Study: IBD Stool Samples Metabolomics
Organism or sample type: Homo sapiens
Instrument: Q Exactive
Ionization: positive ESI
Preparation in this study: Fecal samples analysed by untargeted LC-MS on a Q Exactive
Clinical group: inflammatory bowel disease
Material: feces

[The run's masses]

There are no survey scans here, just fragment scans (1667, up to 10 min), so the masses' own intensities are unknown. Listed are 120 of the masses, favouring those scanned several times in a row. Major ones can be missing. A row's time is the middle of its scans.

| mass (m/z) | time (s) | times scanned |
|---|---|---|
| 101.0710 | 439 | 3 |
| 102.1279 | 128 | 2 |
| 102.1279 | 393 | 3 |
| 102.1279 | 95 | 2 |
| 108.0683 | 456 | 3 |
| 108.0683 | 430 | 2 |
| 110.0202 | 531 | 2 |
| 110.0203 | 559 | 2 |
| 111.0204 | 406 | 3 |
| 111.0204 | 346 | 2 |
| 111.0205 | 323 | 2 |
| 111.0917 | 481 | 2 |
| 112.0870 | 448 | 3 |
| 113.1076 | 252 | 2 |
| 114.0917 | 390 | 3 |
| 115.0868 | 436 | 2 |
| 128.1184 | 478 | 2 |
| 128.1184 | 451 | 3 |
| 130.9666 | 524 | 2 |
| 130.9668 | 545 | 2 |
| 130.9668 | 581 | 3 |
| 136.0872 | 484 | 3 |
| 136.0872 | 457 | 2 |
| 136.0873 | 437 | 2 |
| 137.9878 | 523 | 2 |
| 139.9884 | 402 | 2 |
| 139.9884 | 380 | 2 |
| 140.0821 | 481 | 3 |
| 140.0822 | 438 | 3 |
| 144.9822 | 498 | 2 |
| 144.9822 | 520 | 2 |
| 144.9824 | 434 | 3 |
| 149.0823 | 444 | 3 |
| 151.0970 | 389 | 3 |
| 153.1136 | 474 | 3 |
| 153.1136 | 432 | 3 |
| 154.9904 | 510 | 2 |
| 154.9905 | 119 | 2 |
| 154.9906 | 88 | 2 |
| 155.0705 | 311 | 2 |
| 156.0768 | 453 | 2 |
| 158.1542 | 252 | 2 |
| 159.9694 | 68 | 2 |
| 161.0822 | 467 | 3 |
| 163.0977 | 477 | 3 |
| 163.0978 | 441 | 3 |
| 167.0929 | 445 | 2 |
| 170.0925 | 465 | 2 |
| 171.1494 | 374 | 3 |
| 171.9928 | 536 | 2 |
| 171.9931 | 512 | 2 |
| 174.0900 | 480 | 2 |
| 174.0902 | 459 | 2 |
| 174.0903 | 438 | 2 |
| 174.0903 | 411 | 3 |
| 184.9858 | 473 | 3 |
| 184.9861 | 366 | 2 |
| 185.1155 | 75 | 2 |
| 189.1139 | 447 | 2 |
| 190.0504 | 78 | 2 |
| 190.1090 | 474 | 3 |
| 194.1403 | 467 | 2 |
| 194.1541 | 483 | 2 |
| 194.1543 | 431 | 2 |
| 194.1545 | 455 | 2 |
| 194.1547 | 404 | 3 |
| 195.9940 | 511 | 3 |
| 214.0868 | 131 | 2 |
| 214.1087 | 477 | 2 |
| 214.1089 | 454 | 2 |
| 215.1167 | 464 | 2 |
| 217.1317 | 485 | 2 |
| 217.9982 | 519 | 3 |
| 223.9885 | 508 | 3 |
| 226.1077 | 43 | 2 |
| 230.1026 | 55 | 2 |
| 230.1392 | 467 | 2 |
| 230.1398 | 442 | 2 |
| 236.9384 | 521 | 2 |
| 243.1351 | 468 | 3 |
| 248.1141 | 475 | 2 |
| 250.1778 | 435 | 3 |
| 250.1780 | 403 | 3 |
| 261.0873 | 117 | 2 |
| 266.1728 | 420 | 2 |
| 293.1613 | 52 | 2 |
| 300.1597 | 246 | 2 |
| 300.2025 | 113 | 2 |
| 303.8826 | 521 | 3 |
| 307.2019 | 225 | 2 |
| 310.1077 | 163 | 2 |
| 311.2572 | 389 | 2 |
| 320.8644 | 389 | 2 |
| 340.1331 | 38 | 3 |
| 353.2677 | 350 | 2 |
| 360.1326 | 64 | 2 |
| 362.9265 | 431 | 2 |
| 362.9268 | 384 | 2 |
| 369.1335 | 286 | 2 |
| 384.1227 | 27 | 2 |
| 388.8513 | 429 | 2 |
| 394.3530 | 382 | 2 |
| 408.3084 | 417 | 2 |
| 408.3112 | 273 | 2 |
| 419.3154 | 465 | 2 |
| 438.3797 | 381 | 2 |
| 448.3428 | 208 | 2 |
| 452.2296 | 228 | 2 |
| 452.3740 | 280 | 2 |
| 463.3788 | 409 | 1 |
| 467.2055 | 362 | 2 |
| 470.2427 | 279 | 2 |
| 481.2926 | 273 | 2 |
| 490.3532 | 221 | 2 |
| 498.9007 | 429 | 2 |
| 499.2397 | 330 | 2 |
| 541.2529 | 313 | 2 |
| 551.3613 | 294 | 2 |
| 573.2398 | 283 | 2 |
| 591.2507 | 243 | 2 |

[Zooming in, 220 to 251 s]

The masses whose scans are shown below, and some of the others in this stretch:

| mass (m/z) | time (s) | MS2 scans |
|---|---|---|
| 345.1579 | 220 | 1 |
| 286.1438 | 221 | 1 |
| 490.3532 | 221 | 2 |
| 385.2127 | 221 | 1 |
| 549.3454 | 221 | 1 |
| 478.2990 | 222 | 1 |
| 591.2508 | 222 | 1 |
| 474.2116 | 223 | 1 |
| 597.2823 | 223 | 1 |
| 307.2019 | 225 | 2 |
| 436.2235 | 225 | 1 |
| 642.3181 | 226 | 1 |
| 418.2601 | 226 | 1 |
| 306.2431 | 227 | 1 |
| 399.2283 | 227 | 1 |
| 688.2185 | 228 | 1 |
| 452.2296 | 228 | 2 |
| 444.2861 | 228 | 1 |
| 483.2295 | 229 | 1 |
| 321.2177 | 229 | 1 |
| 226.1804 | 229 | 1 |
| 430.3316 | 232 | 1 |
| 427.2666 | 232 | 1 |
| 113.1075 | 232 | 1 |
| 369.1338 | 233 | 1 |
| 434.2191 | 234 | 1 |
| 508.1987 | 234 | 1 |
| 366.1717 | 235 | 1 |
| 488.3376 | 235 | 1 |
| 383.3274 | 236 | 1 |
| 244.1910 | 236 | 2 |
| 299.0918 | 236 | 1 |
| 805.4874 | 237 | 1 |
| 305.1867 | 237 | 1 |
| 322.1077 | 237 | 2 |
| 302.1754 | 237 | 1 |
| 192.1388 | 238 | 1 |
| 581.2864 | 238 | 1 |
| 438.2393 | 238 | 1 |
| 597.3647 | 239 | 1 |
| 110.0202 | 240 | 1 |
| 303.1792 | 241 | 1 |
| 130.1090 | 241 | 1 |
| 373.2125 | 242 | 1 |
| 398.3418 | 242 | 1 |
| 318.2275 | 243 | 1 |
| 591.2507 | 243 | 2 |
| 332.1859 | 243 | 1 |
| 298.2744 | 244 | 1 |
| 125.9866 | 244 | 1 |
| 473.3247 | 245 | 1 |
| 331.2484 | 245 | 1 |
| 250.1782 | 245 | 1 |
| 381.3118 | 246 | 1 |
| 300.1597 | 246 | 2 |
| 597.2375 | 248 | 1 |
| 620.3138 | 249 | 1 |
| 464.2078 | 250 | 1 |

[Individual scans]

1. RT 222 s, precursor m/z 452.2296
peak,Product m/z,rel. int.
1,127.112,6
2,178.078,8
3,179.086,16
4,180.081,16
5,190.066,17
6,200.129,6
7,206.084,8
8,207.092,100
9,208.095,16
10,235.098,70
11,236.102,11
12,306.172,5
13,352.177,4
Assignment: Neutral formula C24H29N5O4 ([M+H]+); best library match Valeryl-4-hydroxyvalsartan, SMILES CC(O)CCC(=O)N(Cc1ccc(-c2ccccc2-c2nn[nH]n2)cc1)C(C(=O)O)C(C)C.
Peak assignments: 179.086 = C14H11+; 180.081 = C13H10N+; 190.066 = C14H8N+; 200.129 = C10H18NO3+; 207.092 = C14H11N2+; 306.172 = C18H20N5+; 352.177 = C19H22N5O2+

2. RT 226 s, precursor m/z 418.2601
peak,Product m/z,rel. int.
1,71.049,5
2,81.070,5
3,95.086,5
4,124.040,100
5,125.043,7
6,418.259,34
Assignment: Formula C24H35NO5 ([M+H]+), rings plus double bonds: 8. No structure assigned.
Peak assignments: 71.049 = C4H7O+; 81.070 = C6H9+; 95.086 = C7H11+; 124.040 = C6H6NO2+; 418.259 = C24H36NO5+ (precursor)

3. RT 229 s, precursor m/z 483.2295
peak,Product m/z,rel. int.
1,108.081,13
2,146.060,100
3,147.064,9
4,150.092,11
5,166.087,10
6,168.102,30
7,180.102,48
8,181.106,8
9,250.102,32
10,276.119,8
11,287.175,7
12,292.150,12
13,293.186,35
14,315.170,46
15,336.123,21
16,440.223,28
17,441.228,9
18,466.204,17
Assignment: Losses from the precursor: NH3 to 466.204, HNCO to 440.223. Low-mass fragments fit 150.092 C9H12NO+, 108.081 C7H10N+. Tentative formulas, best first: C27H32FN2O5+ 0.40; C22H35N4O6S+ 0.08. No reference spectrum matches.

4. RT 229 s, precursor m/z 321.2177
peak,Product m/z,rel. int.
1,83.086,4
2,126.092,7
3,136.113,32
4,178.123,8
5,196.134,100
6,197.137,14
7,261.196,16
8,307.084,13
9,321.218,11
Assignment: Ion formula probably C18H29N2O3+. (p = 0.81).
Peak assignments: 83.086 = C6H11+; 126.092 = C7H12NO+; 136.113 = C9H14N+; 178.123 = C11H16NO+; 196.134 = C11H18NO2+; 261.196 = C16H25N2O+ loss of C2H4O2; 321.218 = C18H29N2O3+ (precursor)

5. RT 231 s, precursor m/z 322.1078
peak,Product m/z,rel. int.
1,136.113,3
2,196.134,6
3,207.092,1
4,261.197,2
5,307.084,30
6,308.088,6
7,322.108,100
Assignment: Ion formula C19H16NO4+; adduct and structure open. (p = 0.95).
Chance of each structure: Cepharadione B, COc1cc2c3c(cc4ccccc4c3c1OC)N(C)C(=O)C2=O as [M+H]+ 0.17; COc1cc2c(cc1O)-c1cc3ccc4c(c3c[n+]1CC2)OCO4 as [M]+ 0.06; not listed 0.77
Peak assignments: 307.084 = C18H13NO4+•; 322.108 = C19H16NO4+ (precursor)

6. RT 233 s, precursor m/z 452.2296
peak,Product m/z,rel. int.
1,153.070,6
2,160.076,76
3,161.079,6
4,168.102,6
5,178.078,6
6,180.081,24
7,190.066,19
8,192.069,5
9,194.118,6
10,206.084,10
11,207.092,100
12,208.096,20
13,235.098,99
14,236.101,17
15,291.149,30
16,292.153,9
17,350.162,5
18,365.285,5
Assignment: Ion C24H30N5O4+, likely [M+H]+ of C24H29N5O4; structure open. (p = 0.96). Likely class: Carboxylic acids and derivatives.
Peak assignments: 153.070 = C12H9+; 160.076 = C10H10NO+; 168.102 = C9H14NO2+; 180.081 = C13H10N+; 190.066 = C14H8N+; 194.118 = C11H16NO2+; 206.084 = C14H10N2+•; 207.092 = C14H11N2+; 235.098 = C14H11N4+; 291.149 = C19H19N2O+; 350.162 = C19H20N5O2+

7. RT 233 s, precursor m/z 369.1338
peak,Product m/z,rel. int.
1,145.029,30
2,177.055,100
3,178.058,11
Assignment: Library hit: curcumin; C21H20O6; [M+H]+; COc1cc(C=CC(=O)CC(=O)C=Cc2ccc(O)c(OC)c2)ccc1O.
Peak assignments: 145.029 = C9H5O2+; 177.055 = C10H9O3+ feruloyl acylium

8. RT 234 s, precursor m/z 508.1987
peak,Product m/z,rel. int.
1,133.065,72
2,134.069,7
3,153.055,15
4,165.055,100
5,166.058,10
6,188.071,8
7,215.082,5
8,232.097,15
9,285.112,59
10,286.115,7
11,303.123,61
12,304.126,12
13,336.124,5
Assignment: Low-mass fragments fit 153.055 C8H9O3+. No formula scored well. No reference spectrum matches.

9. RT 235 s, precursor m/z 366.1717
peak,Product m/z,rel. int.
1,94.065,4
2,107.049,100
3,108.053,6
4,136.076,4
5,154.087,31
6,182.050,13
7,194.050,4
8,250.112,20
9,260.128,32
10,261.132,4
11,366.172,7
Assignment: Ion formula C22H24NO4+; adduct and structure open. (p = 0.99).
Peak assignments: 94.065 = C6H8N+; 107.049 = C7H7O+; 136.076 = C8H10NO+; 154.087 = C8H12NO2+; 260.128 = C15H18NO3+; 366.172 = C22H24NO4+ (precursor)

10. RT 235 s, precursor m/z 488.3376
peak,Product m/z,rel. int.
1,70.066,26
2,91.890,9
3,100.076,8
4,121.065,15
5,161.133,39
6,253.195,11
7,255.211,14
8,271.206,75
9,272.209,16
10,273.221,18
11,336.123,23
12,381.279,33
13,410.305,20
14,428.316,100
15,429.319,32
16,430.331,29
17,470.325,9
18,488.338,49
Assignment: Ion formula C29H46NO5+; adduct and structure open. (p = 1.00). Likely class: Steroids and steroid derivatives.
Peak assignments: 70.066 = C4H8N+; 100.076 = C5H10NO+; 121.065 = C8H9O+; 161.133 = C12H17+; 253.195 = C19H25+; 255.211 = C19H27+; 271.206 = C19H27O+; 273.221 = C19H29O+; 381.279 = C26H37O2+; 410.305 = C27H40NO2+ loss of C2H6O3; 428.316 = C27H42NO3+ loss of C2H4O2; 430.331 = C27H44NO3+ loss of C2H2O2; 488.338 = C29H46NO5+ (precursor)

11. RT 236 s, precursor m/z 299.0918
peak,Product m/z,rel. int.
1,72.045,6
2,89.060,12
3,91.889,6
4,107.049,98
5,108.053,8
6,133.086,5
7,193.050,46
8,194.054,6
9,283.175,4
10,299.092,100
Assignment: Ion C17H15O5+, likely [M+H]+ of C17H14O5; structure open. (p = 0.97). Likely class: Benzopyrans.
Peak assignments: 107.049 = C7H7O+; 193.050 = C10H9O4+; 299.092 = C17H15O5+ (precursor)

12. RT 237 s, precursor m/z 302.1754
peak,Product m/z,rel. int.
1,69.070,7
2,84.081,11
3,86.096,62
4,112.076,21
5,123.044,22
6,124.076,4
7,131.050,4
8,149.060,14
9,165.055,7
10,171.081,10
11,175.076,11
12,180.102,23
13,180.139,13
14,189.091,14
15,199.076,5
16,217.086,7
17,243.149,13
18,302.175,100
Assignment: Ion C18H24NO3+, likely [M+H]+ of C18H23NO3; structure open. (p = 0.92).
Chance of each structure for C18H23NO3 [M+H]+: O=C(C=CC=CCCc1ccc(O)c(O)c1)N1CCCCC1 (in silico) 0.22; not listed 0.78
Peak assignments: 69.070 = C5H9+; 84.081 = C5H10N+; 86.096 = C5H12N+; 112.076 = C6H10NO+; 123.044 = C7H7O2+; 124.076 = C7H10NO+; 131.050 = C9H7O+; 149.060 = C9H9O2+; 165.055 = C9H9O3+; 171.081 = C12H11O+; 175.076 = C11H11O2+; 180.102 = C10H14NO2+; 180.139 = C11H18NO+; 189.091 = C12H13O2+; 199.076 = C13H11O2+; 217.086 = C13H13O3+ loss of C5H11N; 302.175 = C18H24NO3+ (precursor)

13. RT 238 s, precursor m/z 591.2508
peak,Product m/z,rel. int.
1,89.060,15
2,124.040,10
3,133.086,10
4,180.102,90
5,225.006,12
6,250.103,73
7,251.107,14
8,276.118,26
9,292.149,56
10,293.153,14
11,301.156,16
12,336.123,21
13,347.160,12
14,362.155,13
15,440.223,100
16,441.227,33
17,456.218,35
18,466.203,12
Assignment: Ion C33H36FN2O7+, likely [M+H]+ of C33H35FN2O7; structure open. (p = 0.95). Likely class: Pyrroles.
Chance of each structure for C33H35FN2O7 [M+H]+: CC(C)c1c(C(=O)Nc2ccc(O)cc2O)c(-c2ccccc2)c(-c2ccc(F)cc2)n1CCC(O)CC(O)CC(=O)O 0.14; CC(C)c1c(C(=O)Nc2ccc(O)c(O)c2)c(-c2ccccc2)c(-c2ccc(F)cc2)n1CCC(O)CC(O)CC(=O)O (in silico) 0.08; not listed 0.78
Peak assignments: 180.102 = C10H14NO2+; 250.103 = C17H13FN+; 276.118 = C19H15FN+; 292.149 = C20H19FN+; 336.123 = C20H18NO4+; 347.160 = C18H23N2O5+

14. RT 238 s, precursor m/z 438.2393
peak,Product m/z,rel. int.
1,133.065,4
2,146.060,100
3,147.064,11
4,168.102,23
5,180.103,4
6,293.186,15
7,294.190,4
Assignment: Ion formula C25H32N3O4+; adduct and structure open. (p = 0.94).
Peak assignments: 133.065 = C9H9O+; 146.060 = C9H8NO+; 168.102 = C9H14NO2+; 180.103 = C10H14NO2+; 293.186 = C16H25N2O3+

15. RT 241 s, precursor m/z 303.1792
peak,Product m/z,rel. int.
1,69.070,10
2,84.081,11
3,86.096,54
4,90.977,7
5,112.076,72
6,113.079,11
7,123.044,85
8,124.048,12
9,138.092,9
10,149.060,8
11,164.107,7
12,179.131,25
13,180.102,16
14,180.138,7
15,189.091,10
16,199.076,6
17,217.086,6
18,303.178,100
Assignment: Low-mass fragments fit 164.107 C10H14NO+, 138.092 C8H12NO+, 112.076 C6H10NO+, 86.096 C5H12N+, 84.081 C5H10N+, 69.070 C5H9+. Often a marker: 86.096 (leucine or isoleucine immonium); isomers are possible. No formula scored well. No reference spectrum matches.

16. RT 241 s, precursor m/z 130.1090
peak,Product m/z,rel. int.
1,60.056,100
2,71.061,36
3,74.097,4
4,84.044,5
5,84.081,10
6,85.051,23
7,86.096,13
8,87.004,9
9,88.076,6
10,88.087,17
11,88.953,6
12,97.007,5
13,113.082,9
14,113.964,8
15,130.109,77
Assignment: Ion C4H12N5+, likely [M+H]+ of C4H11N5; structure open. (p = 0.99). Likely class: Organonitrogen compounds.
Peak assignments: 71.061 = C3H7N2+ loss of CH5N3; 88.087 = C3H10N3+ loss of CH2N2; 113.082 = C4H9N4+ loss of NH3; 130.109 = C4H12N5+ (precursor)

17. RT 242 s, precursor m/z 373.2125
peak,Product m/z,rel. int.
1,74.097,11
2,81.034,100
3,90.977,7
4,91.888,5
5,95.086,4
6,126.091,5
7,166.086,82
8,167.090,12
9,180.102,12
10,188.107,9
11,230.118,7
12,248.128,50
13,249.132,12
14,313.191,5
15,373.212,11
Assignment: Ion formula probably C21H29N2O4+. (p = 0.51).
Peak assignments: 74.097 = C4H12N+; 81.034 = C5H5O+; 95.086 = C7H11+; 126.091 = C7H12NO+; 166.086 = C9H12NO2+; 180.102 = C10H14NO2+; 188.107 = C12H14NO+; 230.118 = C14H16NO2+; 248.128 = C14H18NO3+; 313.191 = C19H25N2O2+ loss of C2H4O2; 373.212 = C21H29N2O4+ (precursor)

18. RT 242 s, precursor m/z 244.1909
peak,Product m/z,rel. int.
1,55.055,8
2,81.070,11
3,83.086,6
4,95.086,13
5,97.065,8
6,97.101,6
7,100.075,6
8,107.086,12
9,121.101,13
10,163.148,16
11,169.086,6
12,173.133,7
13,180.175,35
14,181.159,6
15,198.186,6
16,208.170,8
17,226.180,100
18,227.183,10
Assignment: Ion C13H26NO3+, likely [M+H]+ of C13H25NO3; structure open. (p = 0.96). Likely class: Fatty Acyls.
Chance of each structure for C13H25NO3 [M+H]+: 13-amino-13-oxotridecanoic acid, NC(=O)CCCCCCCCCCCC(=O)O (in silico) 0.21; not listed 0.79
Peak assignments: 55.055 = C4H7+; 81.070 = C6H9+; 83.086 = C6H11+; 95.086 = C7H11+; 97.065 = C6H9O+; 97.101 = C7H13+; 100.075 = C5H10NO+; 107.086 = C8H11+; 121.101 = C9H13+; 163.148 = C12H19+; 173.133 = C13H17+; 180.175 = C12H22N+ loss of CH2O2 + H2O; 181.159 = C12H21O+ loss of CH5NO2; 198.186 = C12H24NO+ loss of CH2O2; 208.170 = C13H22NO+ loss of 2 H2O; 226.180 = C13H24NO2+ loss of H2O

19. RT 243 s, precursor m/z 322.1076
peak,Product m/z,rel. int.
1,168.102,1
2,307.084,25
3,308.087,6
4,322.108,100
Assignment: Ion formula C19H16NO4+; adduct and structure open. (p = 0.95).
Chance of each structure: Cepharadione B, COc1cc2c3c(cc4ccccc4c3c1OC)N(C)C(=O)C2=O as [M+H]+ 0.17; COc1cc2c(cc1O)-c1cc3ccc4c(c3c[n+]1CC2)OCO4 as [M]+ 0.06; not listed 0.77
Peak assignments: 307.084 = C18H13NO4+•; 322.108 = C19H16NO4+ (precursor)

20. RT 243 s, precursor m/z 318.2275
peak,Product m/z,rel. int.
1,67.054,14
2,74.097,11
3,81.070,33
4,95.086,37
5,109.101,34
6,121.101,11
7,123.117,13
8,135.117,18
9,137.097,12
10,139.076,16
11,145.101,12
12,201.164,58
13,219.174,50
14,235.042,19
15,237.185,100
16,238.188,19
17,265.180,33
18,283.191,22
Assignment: Ion C16H32NO5+, likely [M+NH4]+ of C16H28O5; structure open. (p = 0.97).
Peak assignments: 67.054 = C5H7+; 81.070 = C6H9+; 95.086 = C7H11+; 109.101 = C8H13+; 121.101 = C9H13+; 123.117 = C9H15+; 135.117 = C10H15+; 137.097 = C9H13O+; 139.076 = C8H11O2+; 145.101 = C11H13+; 201.164 = C15H21+; 219.174 = C15H23O+; 237.185 = C15H25O2+; 265.180 = C16H25O3+ loss of 2 H2O + NH3; 283.191 = C16H27O4+ loss of H2O + NH3

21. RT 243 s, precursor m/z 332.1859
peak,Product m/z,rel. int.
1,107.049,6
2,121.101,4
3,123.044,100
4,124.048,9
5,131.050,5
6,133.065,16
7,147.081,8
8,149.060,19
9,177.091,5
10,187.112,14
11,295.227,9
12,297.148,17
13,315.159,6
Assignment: Ion C19H26NO4+, likely [M+NH4]+ of C19H22O4; structure open. (p = 0.99).
Chance of each structure for C19H22O4 [M+NH4]+: Oc1ccc(C=CCCC(O)CCc2ccc(O)c(O)c2)cc1 0.08; O=C(CCCCc1ccc(O)c(O)c1)CCc1cccc(O)c1 (in silico) 0.07; O=C(CCCCc1cccc(O)c1)CCc1ccc(O)c(O)c1 (in silico) 0.03; not listed 0.82
Peak assignments: 107.049 = C7H7O+; 121.101 = C9H13+; 123.044 = C7H7O2+; 131.050 = C9H7O+; 133.065 = C9H9O+; 147.081 = C10H11O+; 149.060 = C9H9O2+; 177.091 = C11H13O2+; 187.112 = C13H15O+; 297.148 = C19H21O3+ loss of H2O + NH3; 315.159 = C19H23O4+ loss of NH3

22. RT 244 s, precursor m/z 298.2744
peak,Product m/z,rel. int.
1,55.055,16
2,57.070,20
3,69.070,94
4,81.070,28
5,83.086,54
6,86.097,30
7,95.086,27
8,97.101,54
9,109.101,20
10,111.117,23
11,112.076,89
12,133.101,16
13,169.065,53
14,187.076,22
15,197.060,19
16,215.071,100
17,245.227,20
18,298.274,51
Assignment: Ion formula C18H36NO2+; adduct and structure open. (p = 0.91).
Peak assignments: 55.055 = C4H7+; 57.070 = C4H9+; 69.070 = C5H9+; 81.070 = C6H9+; 83.086 = C6H11+; 86.097 = C5H12N+; 95.086 = C7H11+; 97.101 = C7H13+; 109.101 = C8H13+; 111.117 = C8H15+; 112.076 = C6H10NO+; 133.101 = C10H13+; 245.227 = C18H29+ loss of 2 H2O + NH3; 298.274 = C18H36NO2+ (precursor)

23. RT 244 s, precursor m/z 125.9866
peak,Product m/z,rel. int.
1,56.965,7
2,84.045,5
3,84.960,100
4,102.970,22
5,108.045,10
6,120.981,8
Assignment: Reads as calcium adduct ion (CaC3H4NO2+). (p = 0.65)

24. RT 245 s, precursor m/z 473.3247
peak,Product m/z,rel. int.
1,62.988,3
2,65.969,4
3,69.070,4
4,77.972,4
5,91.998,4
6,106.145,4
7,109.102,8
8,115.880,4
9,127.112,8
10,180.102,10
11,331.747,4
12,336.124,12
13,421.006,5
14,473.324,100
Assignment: Ion formula C27H46NaO5+; adduct and structure open. Another ion of the same compound would help confirm this.

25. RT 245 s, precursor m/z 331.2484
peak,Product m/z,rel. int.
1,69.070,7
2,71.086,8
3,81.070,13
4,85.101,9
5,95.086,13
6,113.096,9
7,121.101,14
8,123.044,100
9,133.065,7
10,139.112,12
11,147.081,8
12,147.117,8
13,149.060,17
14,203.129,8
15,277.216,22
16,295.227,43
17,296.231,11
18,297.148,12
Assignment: Tentatively the lipid FA 18:1;O3 (C18H34O5, [M+H]+). (p = 0.52).
Peak assignments: 69.070 = C5H9+; 71.086 = C5H11+; 81.070 = C6H9+; 85.101 = C6H13+; 95.086 = C7H11+; 113.096 = C7H13O+; 121.101 = C9H13+; 123.044 = C7H7O2+; 133.065 = C9H9O+; 139.112 = C9H15O+; 147.081 = C10H11O+; 147.117 = C11H15+; 149.060 = C9H9O2+; 203.129 = C10H19O4+; 277.216 = C18H29O2+ loss of 3 H2O; 295.227 = C18H31O3+ loss of 2 H2O

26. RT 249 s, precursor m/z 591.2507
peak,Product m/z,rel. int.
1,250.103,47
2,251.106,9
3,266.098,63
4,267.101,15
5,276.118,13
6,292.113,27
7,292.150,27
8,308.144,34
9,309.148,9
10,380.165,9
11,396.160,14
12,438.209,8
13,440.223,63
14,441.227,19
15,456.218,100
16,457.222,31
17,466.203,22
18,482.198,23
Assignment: Ion C33H36FN2O7+, likely [M+H]+ of C33H35FN2O7; structure open. (p = 0.99). Likely class: Pyrroles.
Peak assignments: 250.103 = C17H13FN+; 276.118 = C19H15FN+; 292.150 = C20H19FN+

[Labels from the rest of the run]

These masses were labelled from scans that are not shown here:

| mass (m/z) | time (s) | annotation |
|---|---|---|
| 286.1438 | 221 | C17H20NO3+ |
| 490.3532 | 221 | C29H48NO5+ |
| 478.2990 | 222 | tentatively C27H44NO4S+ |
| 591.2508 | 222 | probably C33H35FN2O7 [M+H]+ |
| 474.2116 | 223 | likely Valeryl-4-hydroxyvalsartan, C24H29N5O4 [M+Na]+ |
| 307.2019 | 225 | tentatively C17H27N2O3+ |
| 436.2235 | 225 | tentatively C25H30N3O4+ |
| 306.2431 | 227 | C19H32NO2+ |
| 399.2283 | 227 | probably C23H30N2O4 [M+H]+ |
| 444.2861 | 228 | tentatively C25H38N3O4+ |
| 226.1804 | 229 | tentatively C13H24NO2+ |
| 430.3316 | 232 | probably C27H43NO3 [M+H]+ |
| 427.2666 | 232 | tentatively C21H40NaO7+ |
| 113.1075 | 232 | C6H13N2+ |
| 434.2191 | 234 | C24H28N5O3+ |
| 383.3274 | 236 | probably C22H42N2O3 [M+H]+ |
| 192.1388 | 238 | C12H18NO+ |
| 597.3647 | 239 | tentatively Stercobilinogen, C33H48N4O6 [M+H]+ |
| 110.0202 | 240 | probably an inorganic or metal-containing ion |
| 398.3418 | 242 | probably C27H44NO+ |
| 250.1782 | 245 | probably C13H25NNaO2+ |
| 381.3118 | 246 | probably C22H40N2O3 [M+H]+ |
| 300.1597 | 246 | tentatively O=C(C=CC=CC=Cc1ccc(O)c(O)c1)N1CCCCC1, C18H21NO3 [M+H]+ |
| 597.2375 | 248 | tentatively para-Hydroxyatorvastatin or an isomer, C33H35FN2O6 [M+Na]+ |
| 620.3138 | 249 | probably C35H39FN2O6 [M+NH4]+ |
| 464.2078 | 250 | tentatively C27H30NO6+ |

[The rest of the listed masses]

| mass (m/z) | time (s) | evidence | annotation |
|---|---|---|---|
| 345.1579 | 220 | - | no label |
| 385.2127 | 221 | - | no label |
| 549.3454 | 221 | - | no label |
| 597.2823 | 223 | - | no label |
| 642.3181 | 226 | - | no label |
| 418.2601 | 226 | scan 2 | probably C24H35NO5 [M+H]+ |
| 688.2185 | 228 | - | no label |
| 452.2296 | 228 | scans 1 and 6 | putatively Valeryl-4-hydroxyvalsartan, C24H29N5O4 [M+H]+ |
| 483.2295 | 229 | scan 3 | no label |
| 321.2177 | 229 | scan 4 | tentatively C18H29N2O3+ |
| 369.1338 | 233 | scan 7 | putatively curcumin, C21H20O6 [M+H]+ |
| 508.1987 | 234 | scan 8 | no label |
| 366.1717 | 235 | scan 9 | C22H24NO4+ |
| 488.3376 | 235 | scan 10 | C29H46NO5+ |
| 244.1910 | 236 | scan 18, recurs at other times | probably C13H25NO3 [M+H]+ (perhaps background, or a peak's tail) |
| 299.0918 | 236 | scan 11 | probably C17H14O5 [M+H]+ |
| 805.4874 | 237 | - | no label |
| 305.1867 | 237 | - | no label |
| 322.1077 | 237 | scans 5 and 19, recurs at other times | C19H16NO4+ (perhaps background, or a peak's tail) |
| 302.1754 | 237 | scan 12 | probably C18H23NO3 [M+H]+ |
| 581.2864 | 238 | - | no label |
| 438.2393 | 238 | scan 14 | C25H32N3O4+ |
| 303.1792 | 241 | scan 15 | no label |
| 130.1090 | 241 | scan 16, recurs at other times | probably C4H11N5 [M+H]+ (perhaps background, or a peak's tail) |
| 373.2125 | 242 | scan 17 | tentatively C21H29N2O4+ |
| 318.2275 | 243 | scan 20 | probably C16H28O5 [M+NH4]+ |
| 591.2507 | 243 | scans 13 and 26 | probably C33H35FN2O7 [M+H]+ |
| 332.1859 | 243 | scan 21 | probably C19H22O4 [M+NH4]+ |
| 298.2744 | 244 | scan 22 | C18H36NO2+ |
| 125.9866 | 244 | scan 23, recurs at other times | probably a calcium adduct ion (perhaps background, or a peak's tail) |
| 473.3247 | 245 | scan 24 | probably C27H46NaO5+ |
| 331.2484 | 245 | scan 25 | tentatively FA 18:1;O3, C18H34O5 [M+H]+ |